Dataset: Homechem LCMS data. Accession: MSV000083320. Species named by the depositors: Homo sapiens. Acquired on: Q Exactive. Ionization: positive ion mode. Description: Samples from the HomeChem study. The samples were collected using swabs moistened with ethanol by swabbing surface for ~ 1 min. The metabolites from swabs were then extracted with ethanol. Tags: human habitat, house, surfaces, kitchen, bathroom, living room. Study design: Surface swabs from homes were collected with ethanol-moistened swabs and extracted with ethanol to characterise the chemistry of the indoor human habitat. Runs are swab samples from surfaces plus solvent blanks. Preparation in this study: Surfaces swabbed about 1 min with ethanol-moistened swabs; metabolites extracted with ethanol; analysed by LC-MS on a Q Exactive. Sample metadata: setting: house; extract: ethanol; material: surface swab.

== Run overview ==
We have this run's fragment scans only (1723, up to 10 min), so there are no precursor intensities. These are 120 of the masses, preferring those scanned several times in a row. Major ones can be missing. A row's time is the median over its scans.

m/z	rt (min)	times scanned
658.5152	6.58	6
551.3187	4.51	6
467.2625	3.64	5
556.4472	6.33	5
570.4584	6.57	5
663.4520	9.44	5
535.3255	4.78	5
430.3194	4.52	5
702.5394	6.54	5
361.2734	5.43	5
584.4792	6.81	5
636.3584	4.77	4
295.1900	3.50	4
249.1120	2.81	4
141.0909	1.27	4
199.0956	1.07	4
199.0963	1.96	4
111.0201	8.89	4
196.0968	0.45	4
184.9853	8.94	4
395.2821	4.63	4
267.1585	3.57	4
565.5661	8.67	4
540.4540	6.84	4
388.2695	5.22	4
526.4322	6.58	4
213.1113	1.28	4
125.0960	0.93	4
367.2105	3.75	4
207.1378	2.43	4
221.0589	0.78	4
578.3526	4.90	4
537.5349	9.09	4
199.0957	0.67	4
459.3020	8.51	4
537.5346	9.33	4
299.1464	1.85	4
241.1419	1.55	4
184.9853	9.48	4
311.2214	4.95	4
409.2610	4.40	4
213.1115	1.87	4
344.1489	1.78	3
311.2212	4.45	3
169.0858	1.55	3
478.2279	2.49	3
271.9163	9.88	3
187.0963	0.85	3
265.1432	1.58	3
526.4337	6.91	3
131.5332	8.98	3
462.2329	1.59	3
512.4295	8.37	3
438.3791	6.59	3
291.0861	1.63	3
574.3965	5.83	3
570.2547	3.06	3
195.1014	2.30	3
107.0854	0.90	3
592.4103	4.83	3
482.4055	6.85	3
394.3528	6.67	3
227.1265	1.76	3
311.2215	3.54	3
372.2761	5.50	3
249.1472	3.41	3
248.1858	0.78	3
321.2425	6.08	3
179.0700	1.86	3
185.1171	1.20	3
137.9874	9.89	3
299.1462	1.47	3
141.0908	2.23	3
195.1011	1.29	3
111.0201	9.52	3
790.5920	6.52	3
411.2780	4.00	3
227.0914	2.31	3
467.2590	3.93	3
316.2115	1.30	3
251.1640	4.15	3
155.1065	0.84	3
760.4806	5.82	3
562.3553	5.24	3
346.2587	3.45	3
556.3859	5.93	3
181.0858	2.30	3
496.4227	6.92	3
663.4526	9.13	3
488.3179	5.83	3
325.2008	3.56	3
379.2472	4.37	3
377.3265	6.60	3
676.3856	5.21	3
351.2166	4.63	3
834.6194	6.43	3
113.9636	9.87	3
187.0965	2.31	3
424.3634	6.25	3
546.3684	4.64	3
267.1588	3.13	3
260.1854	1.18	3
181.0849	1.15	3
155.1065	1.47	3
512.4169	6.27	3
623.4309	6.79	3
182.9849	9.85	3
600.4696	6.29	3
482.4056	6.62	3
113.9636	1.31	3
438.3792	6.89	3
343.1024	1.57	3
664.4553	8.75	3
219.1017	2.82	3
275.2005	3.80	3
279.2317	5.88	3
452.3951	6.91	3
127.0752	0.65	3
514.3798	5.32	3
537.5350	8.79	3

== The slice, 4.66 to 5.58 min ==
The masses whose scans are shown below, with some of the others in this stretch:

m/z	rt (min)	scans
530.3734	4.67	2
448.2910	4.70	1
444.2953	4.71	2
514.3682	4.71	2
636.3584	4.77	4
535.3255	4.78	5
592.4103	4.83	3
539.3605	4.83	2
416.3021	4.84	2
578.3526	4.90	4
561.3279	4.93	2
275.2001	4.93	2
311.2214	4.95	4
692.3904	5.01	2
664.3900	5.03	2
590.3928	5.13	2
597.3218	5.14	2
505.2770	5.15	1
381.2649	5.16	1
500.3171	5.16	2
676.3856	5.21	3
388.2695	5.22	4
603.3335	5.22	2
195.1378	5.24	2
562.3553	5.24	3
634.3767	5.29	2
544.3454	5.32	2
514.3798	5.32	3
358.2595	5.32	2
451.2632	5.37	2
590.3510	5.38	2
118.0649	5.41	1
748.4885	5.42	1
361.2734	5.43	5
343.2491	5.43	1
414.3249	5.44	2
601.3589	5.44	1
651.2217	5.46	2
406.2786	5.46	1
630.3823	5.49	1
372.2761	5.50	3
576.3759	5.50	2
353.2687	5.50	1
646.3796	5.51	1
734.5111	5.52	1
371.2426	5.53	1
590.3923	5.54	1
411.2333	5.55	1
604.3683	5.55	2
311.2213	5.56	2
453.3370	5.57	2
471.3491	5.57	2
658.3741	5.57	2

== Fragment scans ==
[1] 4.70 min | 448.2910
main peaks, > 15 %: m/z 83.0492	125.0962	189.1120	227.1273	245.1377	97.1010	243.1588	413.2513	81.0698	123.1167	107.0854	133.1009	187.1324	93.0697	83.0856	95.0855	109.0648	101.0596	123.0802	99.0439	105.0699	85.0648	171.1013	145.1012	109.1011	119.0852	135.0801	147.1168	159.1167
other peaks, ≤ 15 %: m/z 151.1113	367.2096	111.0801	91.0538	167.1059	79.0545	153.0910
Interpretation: Likely formula C22H38O8 ([M+NH4]+, ion C22H42NO8+).
Annotated peaks:
  m/z 79.0545 C6H7+
  m/z 81.0698 C6H9+
  m/z 83.0492 C5H7O+
  m/z 83.0856 C6H11+
  m/z 85.0648 C5H9O+
  m/z 91.0538 C7H7+
  m/z 93.0697 C7H9+
  m/z 95.0855 C7H11+
  m/z 97.1010 C7H13+
  m/z 99.0439 C5H7O2+
  m/z 101.0596 C5H9O2+
  m/z 105.0699 C8H9+
  m/z 107.0854 C8H11+
  m/z 109.0648 C7H9O+
  m/z 109.1011 C8H13+
  m/z 111.0801 C7H11O+
  m/z 119.0852 C9H11+
  m/z 123.1167 C9H15+
  m/z 133.1009 C10H13+
  m/z 145.1012 C11H13+
  m/z 147.1168 C11H15+
  m/z 151.1113 C10H15O+
  m/z 153.0910 C9H13O2+
  m/z 159.1167 C12H15+
  m/z 167.1059 C10H15O2+
  m/z 171.1013 C9H15O3+
  m/z 187.1324 C10H19O3+
  m/z 189.1120 C9H17O4+
  m/z 227.1273 C12H19O4+
  m/z 243.1588 C13H23O4+
  m/z 245.1377 C12H21O5+
  m/z 367.2096 C20H31O6+
  m/z 413.2513 C22H37O7+ (H2O + NH3 lost)

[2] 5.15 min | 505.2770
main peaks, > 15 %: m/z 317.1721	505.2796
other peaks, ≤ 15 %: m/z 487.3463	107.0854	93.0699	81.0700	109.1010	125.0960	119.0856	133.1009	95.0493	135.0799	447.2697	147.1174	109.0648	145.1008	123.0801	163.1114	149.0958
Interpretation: Likely formula C26H42O8 ([M+Na]+, ion C26H42NaO8+).
Annotated peaks:
  m/z 107.0854 C8H11+
  m/z 317.1721 C17H26NaO4+
  m/z 505.2796 precursor

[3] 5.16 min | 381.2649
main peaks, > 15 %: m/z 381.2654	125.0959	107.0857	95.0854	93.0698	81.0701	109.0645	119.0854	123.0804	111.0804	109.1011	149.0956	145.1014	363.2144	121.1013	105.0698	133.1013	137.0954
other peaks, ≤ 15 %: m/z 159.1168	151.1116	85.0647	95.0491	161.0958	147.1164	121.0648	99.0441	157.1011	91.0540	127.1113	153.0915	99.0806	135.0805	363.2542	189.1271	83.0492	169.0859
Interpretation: Best ion formula, uncertain: C22H37O5+.
Annotated peaks:
  m/z 81.0701 C6H9+
  m/z 83.0492 C5H7O+
  m/z 85.0647 C5H9O+
  m/z 91.0540 C7H7+
  m/z 93.0698 C7H9+
  m/z 95.0491 C6H7O+
  m/z 95.0854 C7H11+
  m/z 99.0441 C5H7O2+
  m/z 99.0806 C6H11O+
  m/z 105.0698 C8H9+
  m/z 107.0857 C8H11+
  m/z 109.0645 C7H9O+
  m/z 109.1011 C8H13+
  m/z 111.0804 C7H11O+
  m/z 119.0854 C9H11+
  m/z 121.0648 C8H9O+
  m/z 127.1113 C8H15O+
  m/z 133.1013 C10H13+
  m/z 137.0954 C9H13O+
  m/z 145.1014 C11H13+
  m/z 147.1164 C11H15+
  m/z 149.0956 C10H13O+
  m/z 151.1116 C10H15O+
  m/z 153.0915 C9H13O2+
  m/z 157.1011 C12H13+
  m/z 159.1168 C12H15+
  m/z 161.0958 C11H13O+
  m/z 169.0859 C9H13O3+
  m/z 189.1271 C13H17O+
  m/z 363.2542 C22H35O4+ (H2O lost)
  m/z 381.2654 precursor

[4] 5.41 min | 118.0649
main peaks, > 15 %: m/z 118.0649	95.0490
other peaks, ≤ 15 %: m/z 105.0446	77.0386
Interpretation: Best ion formula, uncertain: C8H8N+.

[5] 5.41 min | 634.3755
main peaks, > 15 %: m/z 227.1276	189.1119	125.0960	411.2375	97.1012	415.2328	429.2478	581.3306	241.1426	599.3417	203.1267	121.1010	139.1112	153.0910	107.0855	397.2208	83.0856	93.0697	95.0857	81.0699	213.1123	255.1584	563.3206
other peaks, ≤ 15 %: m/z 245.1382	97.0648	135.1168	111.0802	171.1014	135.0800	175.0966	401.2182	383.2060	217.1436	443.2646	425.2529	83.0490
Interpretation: Best ion formula, uncertain: C31H56NO12+.
Annotated peaks:
  m/z 81.0699 C6H9+
  m/z 83.0490 C5H7O+
  m/z 83.0856 C6H11+
  m/z 93.0697 C7H9+
  m/z 95.0857 C7H11+
  m/z 97.0648 C6H9O+
  m/z 97.1012 C7H13+
  m/z 107.0855 C8H11+
  m/z 111.0802 C7H11O+
  m/z 135.1168 C10H15+
  m/z 139.1112 C9H15O+
  m/z 153.0910 C9H13O2+
  m/z 171.1014 C9H15O3+
  m/z 175.0966 C8H15O4+
  m/z 189.1119 C9H17O4+
  m/z 203.1267 C10H19O4+
  m/z 213.1123 C11H17O4+
  m/z 217.1436 C11H21O4+
  m/z 227.1276 C12H19O4+
  m/z 241.1426 C13H21O4+
  m/z 245.1382 C12H21O5+
  m/z 255.1584 C14H23O4+
  m/z 383.2060 C20H31O7+
  m/z 397.2208 C21H33O7+
  m/z 401.2182 C20H33O8+
  m/z 411.2375 C22H35O7+
  m/z 415.2328 C21H35O8+
  m/z 425.2529 C23H37O7+
  m/z 429.2478 C22H37O8+
  m/z 443.2646 C23H39O8+
  m/z 563.3206 C31H47O9+
  m/z 581.3306 C31H49O10+ (2 H2O + NH3 lost)
  m/z 599.3417 C31H51O11+ (H2O + NH3 lost)

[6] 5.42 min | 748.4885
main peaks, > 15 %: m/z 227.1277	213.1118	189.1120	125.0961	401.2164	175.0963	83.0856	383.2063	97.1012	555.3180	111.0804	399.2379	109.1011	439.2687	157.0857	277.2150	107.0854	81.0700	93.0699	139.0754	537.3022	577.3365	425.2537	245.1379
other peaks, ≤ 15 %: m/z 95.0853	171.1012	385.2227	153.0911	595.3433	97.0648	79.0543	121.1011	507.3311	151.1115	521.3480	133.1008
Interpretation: Likely formula C38H66O13 ([M+NH4]+, ion C38H70NO13+).
Annotated peaks:
  m/z 79.0543 C6H7+
  m/z 81.0700 C6H9+
  m/z 83.0856 C6H11+
  m/z 93.0699 C7H9+
  m/z 95.0853 C7H11+
  m/z 97.0648 C6H9O+
  m/z 97.1012 C7H13+
  m/z 107.0854 C8H11+
  m/z 109.1011 C8H13+
  m/z 111.0804 C7H11O+
  m/z 133.1008 C10H13+
  m/z 139.0754 C8H11O2+
  m/z 151.1115 C10H15O+
  m/z 153.0911 C9H13O2+
  m/z 157.0857 C8H13O3+
  m/z 171.1012 C9H15O3+
  m/z 175.0963 C8H15O4+
  m/z 189.1120 C9H17O4+
  m/z 213.1118 C11H17O4+
  m/z 227.1277 C12H19O4+
  m/z 245.1379 C12H21O5+
  m/z 277.2150 C18H29O2+
  m/z 383.2063 C20H31O7+
  m/z 385.2227 C20H33O7+
  m/z 399.2379 C21H35O7+
  m/z 401.2164 C20H33O8+
  m/z 425.2537 C23H37O7+
  m/z 439.2687 C24H39O7+

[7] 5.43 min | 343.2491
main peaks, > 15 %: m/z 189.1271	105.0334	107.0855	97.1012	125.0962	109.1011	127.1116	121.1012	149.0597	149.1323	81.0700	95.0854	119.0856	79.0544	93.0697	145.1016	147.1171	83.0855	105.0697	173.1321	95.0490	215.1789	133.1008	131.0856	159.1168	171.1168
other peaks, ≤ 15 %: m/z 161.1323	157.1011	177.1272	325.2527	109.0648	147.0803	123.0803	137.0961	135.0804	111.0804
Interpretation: Best ion formula, uncertain: C19H35O5+.
Annotated peaks:
  m/z 79.0544 C6H7+
  m/z 81.0700 C6H9+
  m/z 83.0855 C6H11+
  m/z 93.0697 C7H9+
  m/z 95.0490 C6H7O+
  m/z 95.0854 C7H11+
  m/z 97.1012 C7H13+
  m/z 105.0334 C7H5O+
  m/z 105.0697 C8H9+
  m/z 107.0855 C8H11+
  m/z 109.0648 C7H9O+
  m/z 109.1011 C8H13+
  m/z 111.0804 C7H11O+
  m/z 119.0856 C9H11+
  m/z 127.1116 C8H15O+
  m/z 131.0856 C10H11+
  m/z 133.1008 C10H13+
  m/z 137.0961 C9H13O+
  m/z 145.1016 C11H13+
  m/z 147.0803 C10H11O+
  m/z 147.1171 C11H15+
  m/z 149.0597 C9H9O2+
  m/z 149.1323 C11H17+
  m/z 157.1011 C12H13+
  m/z 159.1168 C12H15+
  m/z 161.1323 C12H17+
  m/z 171.1168 C13H15+
  m/z 173.1321 C13H17+
  m/z 177.1272 C12H17O+
  m/z 215.1789 C16H23+

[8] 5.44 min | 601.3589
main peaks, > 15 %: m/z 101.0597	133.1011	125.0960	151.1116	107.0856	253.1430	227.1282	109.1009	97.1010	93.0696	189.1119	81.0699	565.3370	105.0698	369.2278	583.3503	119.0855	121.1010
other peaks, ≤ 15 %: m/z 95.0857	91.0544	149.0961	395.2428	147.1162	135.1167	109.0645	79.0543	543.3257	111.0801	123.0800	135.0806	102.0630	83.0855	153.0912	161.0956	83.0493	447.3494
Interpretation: Formula candidates: C31H53O11+ 0.77; C32H49N4O7+ 0.20. Under C31H53O11+: fragment formulas: 565.3370 C31H49O9+, 395.2428 C22H35O6+, 369.2278 C20H33O6+, 253.1430 C14H21O4+, 227.1282 C12H19O4+, 189.1119 C9H17O4+, 161.0956 C11H13O+, 153.0912 C9H13O2+, 151.1116 C10H15O+, 149.0961 C10H13O+, 147.1162 C11H15+, 135.1167 C10H15+, 133.1011 C10H13+, 119.0855 C9H11+, 111.0801 C7H11O+, 109.1009 C8H13+, 109.0645 C7H9O+, 107.0856 C8H11+, 105.0698 C8H9+, 101.0597 C5H9O2+, 97.1010 C7H13+, 95.0857 C7H11+, 93.0696 C7H9+, 91.0544 C7H7+, 83.0855 C6H11+, 83.0493 C5H7O+, 81.0699 C6H9+, 79.0543 C6H7+. Neutral losses: 2 H2O to 565.3370.

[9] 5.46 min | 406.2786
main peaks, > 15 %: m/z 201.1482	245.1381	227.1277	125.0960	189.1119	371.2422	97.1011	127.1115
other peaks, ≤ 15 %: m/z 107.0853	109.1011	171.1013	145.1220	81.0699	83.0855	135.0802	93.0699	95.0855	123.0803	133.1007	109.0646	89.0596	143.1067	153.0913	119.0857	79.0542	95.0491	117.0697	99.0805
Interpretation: Best ion formula, uncertain: C20H40NO7+.
Annotated peaks:
  m/z 81.0699 C6H9+
  m/z 83.0855 C6H11+
  m/z 93.0699 C7H9+
  m/z 95.0855 C7H11+
  m/z 97.1011 C7H13+
  m/z 107.0853 C8H11+
  m/z 109.1011 C8H13+
  m/z 127.1115 C8H15O+
  m/z 145.1220 C8H17O2+
  m/z 171.1013 C9H15O3+
  m/z 189.1119 C9H17O4+
  m/z 201.1482 C11H21O3+
  m/z 245.1381 C12H21O5+
  m/z 371.2422 C20H35O6+ (H2O + NH3 lost)

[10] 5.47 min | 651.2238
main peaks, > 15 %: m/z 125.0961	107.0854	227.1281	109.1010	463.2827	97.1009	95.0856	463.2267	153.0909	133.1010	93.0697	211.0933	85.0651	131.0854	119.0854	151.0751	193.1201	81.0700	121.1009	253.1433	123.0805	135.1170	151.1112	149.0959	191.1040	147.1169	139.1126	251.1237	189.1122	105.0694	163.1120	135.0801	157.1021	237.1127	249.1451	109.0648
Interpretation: Formula candidates: C29H40NaO15+ 0.09. By mass alone: 163.1120 C11H15O+, 149.0959 C10H13O+, 147.1169 C11H15+, 135.1170 C10H15+, 133.1010 C10H13+, 131.0854 C10H11+, 119.0854 C9H11+, 109.1010 C8H13+, 109.0648 C7H9O+, 107.0854 C8H11+, 105.0694 C8H9+, 97.1009 C7H13+, 95.0856 C7H11+, 93.0697 C7H9+, 85.0651 C5H9O+, 81.0700 C6H9+.

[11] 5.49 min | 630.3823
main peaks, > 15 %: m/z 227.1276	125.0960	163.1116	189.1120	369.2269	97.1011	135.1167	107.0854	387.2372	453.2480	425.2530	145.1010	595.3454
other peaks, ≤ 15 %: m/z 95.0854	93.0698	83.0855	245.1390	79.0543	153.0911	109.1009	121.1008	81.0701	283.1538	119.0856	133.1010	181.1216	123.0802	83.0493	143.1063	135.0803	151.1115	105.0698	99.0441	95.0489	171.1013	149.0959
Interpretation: Likely formula C32H52O11 ([M+NH4]+, ion C32H56NO11+).
Annotated peaks:
  m/z 79.0543 C6H7+
  m/z 81.0701 C6H9+
  m/z 83.0493 C5H7O+
  m/z 83.0855 C6H11+
  m/z 93.0698 C7H9+
  m/z 95.0489 C6H7O+
  m/z 95.0854 C7H11+
  m/z 97.1011 C7H13+
  m/z 99.0441 C5H7O2+
  m/z 105.0698 C8H9+
  m/z 107.0854 C8H11+
  m/z 109.1009 C8H13+
  m/z 119.0856 C9H11+
  m/z 133.1010 C10H13+
  m/z 135.1167 C10H15+
  m/z 143.1063 C8H15O2+
  m/z 145.1010 C11H13+
  m/z 149.0959 C10H13O+
  m/z 151.1115 C10H15O+
  m/z 153.0911 C9H13O2+
  m/z 163.1116 C11H15O+
  m/z 171.1013 C9H15O3+
  m/z 181.1216 C11H17O2+
  m/z 189.1120 C9H17O4+
  m/z 227.1276 C12H19O4+
  m/z 245.1390 C12H21O5+
  m/z 283.1538 C15H23O5+
  m/z 369.2269 C20H33O6+
  m/z 387.2372 C20H35O7+
  m/z 425.2530 C23H37O7+
  m/z 453.2480 C24H37O8+
  m/z 595.3454 C32H51O10+ (H2O + NH3 lost)

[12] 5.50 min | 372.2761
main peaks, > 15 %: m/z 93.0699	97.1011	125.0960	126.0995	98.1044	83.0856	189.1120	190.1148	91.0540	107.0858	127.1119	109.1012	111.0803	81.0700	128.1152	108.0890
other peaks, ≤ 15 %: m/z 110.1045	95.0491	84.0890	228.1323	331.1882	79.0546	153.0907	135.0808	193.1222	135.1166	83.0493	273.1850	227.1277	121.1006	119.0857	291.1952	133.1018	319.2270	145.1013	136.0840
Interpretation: Best ion formula, uncertain: C20H38NO5+. This scan alone may not settle the call.
Annotated peaks:
  m/z 79.0546 C6H7+
  m/z 81.0700 C6H9+
  m/z 83.0493 C5H7O+
  m/z 83.0856 C6H11+
  m/z 91.0540 C7H7+
  m/z 93.0699 C7H9+
  m/z 95.0491 C6H7O+
  m/z 97.1011 C7H13+
  m/z 107.0858 C8H11+
  m/z 109.1012 C8H13+
  m/z 111.0803 C7H11O+
  m/z 119.0857 C9H11+
  m/z 127.1119 C8H15O+
  m/z 133.1018 C10H13+
  m/z 135.1166 C10H15+
  m/z 145.1013 C11H13+
  m/z 153.0907 C9H13O2+
  m/z 189.1120 C9H17O4+
  m/z 193.1222 C12H17O2+
  m/z 227.1277 C12H19O4+
  m/z 273.1850 C18H25O2+
  m/z 291.1952 C18H27O3+
  m/z 319.2270 C20H31O3+ (2 H2O + NH3 lost)

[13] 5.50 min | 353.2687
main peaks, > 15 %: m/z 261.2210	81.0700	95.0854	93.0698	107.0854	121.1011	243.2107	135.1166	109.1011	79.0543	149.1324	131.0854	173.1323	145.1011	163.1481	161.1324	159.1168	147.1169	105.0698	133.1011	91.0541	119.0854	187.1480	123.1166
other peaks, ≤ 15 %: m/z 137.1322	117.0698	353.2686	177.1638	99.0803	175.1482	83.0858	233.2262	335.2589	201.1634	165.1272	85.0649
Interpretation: Tentatively the lipid MG 18:3 (C21H36O4, [M+H]+).
Annotated peaks:
  m/z 79.0543 C6H7+
  m/z 81.0700 C6H9+
  m/z 83.0858 C6H11+
  m/z 85.0649 C5H9O+
  m/z 91.0541 C7H7+
  m/z 93.0698 C7H9+
  m/z 95.0854 C7H11+
  m/z 99.0803 C6H11O+
  m/z 105.0698 C8H9+
  m/z 107.0854 C8H11+
  m/z 109.1011 C8H13+
  m/z 117.0698 C9H9+
  m/z 119.0854 C9H11+
  m/z 123.1166 C9H15+
  m/z 131.0854 C10H11+
  m/z 133.1011 C10H13+
  m/z 135.1166 C10H15+
  m/z 137.1322 C10H17+
  m/z 145.1011 C11H13+
  m/z 147.1169 C11H15+
  m/z 149.1324 C11H17+
  m/z 159.1168 C12H15+
  m/z 161.1324 C12H17+
  m/z 163.1481 C12H19+
  m/z 165.1272 C11H17O+
  m/z 173.1323 C13H17+
  m/z 175.1482 C13H19+
  m/z 177.1638 C13H21+
  m/z 187.1480 C14H19+
  m/z 233.2262 C17H29+
  m/z 243.2107 C18H27+
  m/z 261.2210 C18H29O+ (C3H8O3 lost)
  m/z 335.2589 C21H35O3+ (H2O lost)
  m/z 353.2686 precursor

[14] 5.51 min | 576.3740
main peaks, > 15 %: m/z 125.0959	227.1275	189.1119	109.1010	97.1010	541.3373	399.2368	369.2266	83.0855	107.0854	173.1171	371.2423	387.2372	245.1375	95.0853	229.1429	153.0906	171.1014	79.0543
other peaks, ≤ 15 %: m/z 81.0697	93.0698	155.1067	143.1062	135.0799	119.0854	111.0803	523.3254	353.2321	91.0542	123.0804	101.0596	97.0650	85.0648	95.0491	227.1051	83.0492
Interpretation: Best ion formula, uncertain: C29H54NO10+.
Annotated peaks:
  m/z 79.0543 C6H7+
  m/z 81.0697 C6H9+
  m/z 83.0492 C5H7O+
  m/z 83.0855 C6H11+
  m/z 85.0648 C5H9O+
  m/z 91.0542 C7H7+
  m/z 93.0698 C7H9+
  m/z 95.0491 C6H7O+
  m/z 95.0853 C7H11+
  m/z 97.0650 C6H9O+
  m/z 97.1010 C7H13+
  m/z 101.0596 C5H9O2+
  m/z 107.0854 C8H11+
  m/z 109.1010 C8H13+
  m/z 111.0803 C7H11O+
  m/z 119.0854 C9H11+
  m/z 143.1062 C8H15O2+
  m/z 153.0906 C9H13O2+
  m/z 155.1067 C9H15O2+
  m/z 171.1014 C9H15O3+
  m/z 173.1171 C9H17O3+
  m/z 189.1119 C9H17O4+
  m/z 227.1275 C12H19O4+
  m/z 229.1429 C12H21O4+
  m/z 245.1375 C12H21O5+
  m/z 353.2321 C20H33O5+
  m/z 369.2266 C20H33O6+
  m/z 371.2423 C20H35O6+
  m/z 387.2372 C20H35O7+
  m/z 399.2368 C21H35O7+
  m/z 523.3254 C29H47O8+ (2 H2O + NH3 lost)
  m/z 541.3373 C29H49O9+ (H2O + NH3 lost)

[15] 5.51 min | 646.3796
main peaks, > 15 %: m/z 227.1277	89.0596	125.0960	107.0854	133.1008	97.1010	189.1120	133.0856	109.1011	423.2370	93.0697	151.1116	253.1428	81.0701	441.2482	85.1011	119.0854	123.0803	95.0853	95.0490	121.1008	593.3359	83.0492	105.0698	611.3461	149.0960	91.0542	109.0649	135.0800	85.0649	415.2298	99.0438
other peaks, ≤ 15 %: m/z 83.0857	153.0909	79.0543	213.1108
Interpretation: Best ion formula, uncertain: C32H56NO12+. Another ion of the same compound would help confirm this.
Annotated peaks:
  m/z 79.0543 C6H7+
  m/z 81.0701 C6H9+
  m/z 83.0492 C5H7O+
  m/z 83.0857 C6H11+
  m/z 85.0649 C5H9O+
  m/z 85.1011 C6H13+
  m/z 89.0596 C4H9O2+
  m/z 91.0542 C7H7+
  m/z 93.0697 C7H9+
  m/z 95.0490 C6H7O+
  m/z 95.0853 C7H11+
  m/z 97.1010 C7H13+
  m/z 99.0438 C5H7O2+
  m/z 105.0698 C8H9+
  m/z 107.0854 C8H11+
  m/z 109.0649 C7H9O+
  m/z 109.1011 C8H13+
  m/z 119.0854 C9H11+
  m/z 133.0856 C6H13O3+
  m/z 133.1008 C10H13+
  m/z 149.0960 C10H13O+
  m/z 151.1116 C10H15O+
  m/z 153.0909 C9H13O2+
  m/z 189.1120 C9H17O4+
  m/z 227.1277 C12H19O4+
  m/z 253.1428 C14H21O4+
  m/z 423.2370 C23H35O7+
  m/z 441.2482 C23H37O8+

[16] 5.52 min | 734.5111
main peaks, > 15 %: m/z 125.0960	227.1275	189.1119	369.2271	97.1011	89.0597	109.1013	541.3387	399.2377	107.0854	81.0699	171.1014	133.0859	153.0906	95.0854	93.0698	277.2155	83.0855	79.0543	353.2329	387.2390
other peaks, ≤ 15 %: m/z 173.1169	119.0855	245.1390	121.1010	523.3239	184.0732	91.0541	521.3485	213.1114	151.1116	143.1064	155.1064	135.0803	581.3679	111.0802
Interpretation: By mass alone: 173.1169 C9H17O3+, 171.1014 C9H15O3+, 155.1064 C9H15O2+, 151.1116 C10H15O+, 143.1064 C8H15O2+, 133.0859 C6H13O3+, 119.0855 C9H11+, 111.0802 C7H11O+, 109.1013 C8H13+, 107.0854 C8H11+, 97.1011 C7H13+, 95.0854 C7H11+, 93.0698 C7H9+, 91.0541 C7H7+, 89.0597 C4H9O2+, 83.0855 C6H11+, 81.0699 C6H9+, 79.0543 C6H7+.

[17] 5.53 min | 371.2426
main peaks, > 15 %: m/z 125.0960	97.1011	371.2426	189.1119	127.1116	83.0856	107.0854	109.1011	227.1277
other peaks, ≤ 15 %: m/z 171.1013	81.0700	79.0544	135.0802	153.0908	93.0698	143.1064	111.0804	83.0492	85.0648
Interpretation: Likely formula C20H34O6 ([M+H]+, ion C20H35O6+).
Annotated peaks:
  m/z 79.0544 C6H7+
  m/z 81.0700 C6H9+
  m/z 83.0856 C6H11+
  m/z 93.0698 C7H9+
  m/z 97.1011 C7H13+
  m/z 107.0854 C8H11+
  m/z 109.1011 C8H13+
  m/z 111.0804 C7H11O+
  m/z 127.1116 C8H15O+
  m/z 143.1064 C8H15O2+
  m/z 153.0908 C9H13O2+
  m/z 171.1013 C9H15O3+
  m/z 189.1119 C9H17O4+
  m/z 227.1277 C12H19O4+
  m/z 371.2426 precursor

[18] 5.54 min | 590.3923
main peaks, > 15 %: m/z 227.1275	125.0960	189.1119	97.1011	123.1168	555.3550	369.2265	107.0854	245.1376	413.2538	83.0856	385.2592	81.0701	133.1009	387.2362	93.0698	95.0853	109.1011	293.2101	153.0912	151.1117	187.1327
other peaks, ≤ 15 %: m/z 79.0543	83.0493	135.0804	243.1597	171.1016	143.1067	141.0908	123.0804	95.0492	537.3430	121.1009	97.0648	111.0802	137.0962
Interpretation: Neutral losses: H2O + NH3 to 555.3550. By mass alone: 171.1016 C9H15O3+, 153.0912 C9H13O2+, 151.1117 C10H15O+, 143.1067 C8H15O2+, 141.0908 C8H13O2+, 137.0962 C9H13O+, 133.1009 C10H13+, 123.1168 C9H15+, 111.0802 C7H11O+, 109.1011 C8H13+, 107.0854 C8H11+, 97.1011 C7H13+, 97.0648 C6H9O+, 95.0853 C7H11+, 95.0492 C6H7O+, 93.0698 C7H9+, 83.0856 C6H11+, 83.0493 C5H7O+, 81.0701 C6H9+, 79.0543 C6H7+.

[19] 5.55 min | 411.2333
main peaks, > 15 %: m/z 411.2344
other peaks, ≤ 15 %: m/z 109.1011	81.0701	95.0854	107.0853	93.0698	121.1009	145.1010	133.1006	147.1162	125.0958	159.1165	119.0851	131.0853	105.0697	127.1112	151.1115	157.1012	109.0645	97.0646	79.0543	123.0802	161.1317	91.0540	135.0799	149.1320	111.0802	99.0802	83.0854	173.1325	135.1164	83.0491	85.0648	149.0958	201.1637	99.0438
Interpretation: Best ion formula, uncertain: C20H36NaO7+.
Annotated peaks:
  m/z 79.0543 C6H7+
  m/z 81.0701 C6H9+
  m/z 83.0491 C5H7O+
  m/z 83.0854 C6H11+
  m/z 85.0648 C5H9O+
  m/z 91.0540 C7H7+
  m/z 93.0698 C7H9+
  m/z 95.0854 C7H11+
  m/z 97.0646 C6H9O+
  m/z 99.0438 C5H7O2+
  m/z 99.0802 C6H11O+
  m/z 105.0697 C8H9+
  m/z 107.0853 C8H11+
  m/z 109.0645 C7H9O+
  m/z 109.1011 C8H13+
  m/z 111.0802 C7H11O+
  m/z 119.0851 C9H11+
  m/z 127.1112 C8H15O+
  m/z 131.0853 C10H11+
  m/z 133.1006 C10H13+
  m/z 135.1164 C10H15+
  m/z 145.1010 C11H13+
  m/z 147.1162 C11H15+
  m/z 149.0958 C10H13O+
  m/z 149.1320 C11H17+
  m/z 151.1115 C10H15O+
  m/z 157.1012 C12H13+
  m/z 159.1165 C12H15+
  m/z 161.1317 C12H17+
  m/z 173.1325 C13H17+
  m/z 201.1637 C15H21+
  m/z 411.2344 precursor

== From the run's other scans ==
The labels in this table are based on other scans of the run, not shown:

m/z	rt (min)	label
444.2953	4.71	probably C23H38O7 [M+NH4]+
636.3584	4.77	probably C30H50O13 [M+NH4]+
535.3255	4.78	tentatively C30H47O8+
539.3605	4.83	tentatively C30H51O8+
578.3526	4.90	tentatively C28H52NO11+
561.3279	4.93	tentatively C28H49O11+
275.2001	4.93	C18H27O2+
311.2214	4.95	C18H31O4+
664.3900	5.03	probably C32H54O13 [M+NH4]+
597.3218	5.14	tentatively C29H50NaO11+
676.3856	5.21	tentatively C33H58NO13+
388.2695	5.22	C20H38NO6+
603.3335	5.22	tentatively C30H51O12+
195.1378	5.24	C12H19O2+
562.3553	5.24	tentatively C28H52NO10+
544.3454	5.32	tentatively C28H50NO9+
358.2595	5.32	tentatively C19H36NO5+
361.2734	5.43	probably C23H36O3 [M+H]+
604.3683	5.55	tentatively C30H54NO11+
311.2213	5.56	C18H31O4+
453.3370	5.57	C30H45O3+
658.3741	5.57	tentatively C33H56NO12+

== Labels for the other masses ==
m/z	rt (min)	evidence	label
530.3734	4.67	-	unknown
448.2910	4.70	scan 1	probably C22H38O8 [M+NH4]+
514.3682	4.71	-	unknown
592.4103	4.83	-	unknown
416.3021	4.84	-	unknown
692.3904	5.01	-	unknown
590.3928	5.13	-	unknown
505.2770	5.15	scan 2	probably C26H42O8 [M+Na]+
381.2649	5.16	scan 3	tentatively C22H37O5+
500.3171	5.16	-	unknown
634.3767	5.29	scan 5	tentatively C31H56NO12+
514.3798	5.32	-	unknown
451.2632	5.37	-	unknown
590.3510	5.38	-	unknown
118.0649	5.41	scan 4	tentatively C8H8N+
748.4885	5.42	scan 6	probably C38H66O13 [M+NH4]+
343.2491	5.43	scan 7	tentatively C19H35O5+
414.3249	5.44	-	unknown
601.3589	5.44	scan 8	unknown
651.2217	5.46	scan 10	unknown
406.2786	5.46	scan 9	tentatively C20H40NO7+
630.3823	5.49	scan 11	probably C32H52O11 [M+NH4]+
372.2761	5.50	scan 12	tentatively C20H38NO5+
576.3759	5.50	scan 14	tentatively C29H54NO10+
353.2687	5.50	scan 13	tentatively MG 18:3, C21H36O4 [M+H]+
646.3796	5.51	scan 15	tentatively C32H56NO12+
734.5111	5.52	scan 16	unknown
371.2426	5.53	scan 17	probably C20H34O6 [M+H]+
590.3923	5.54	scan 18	unknown
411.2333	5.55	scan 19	tentatively C20H36NaO7+
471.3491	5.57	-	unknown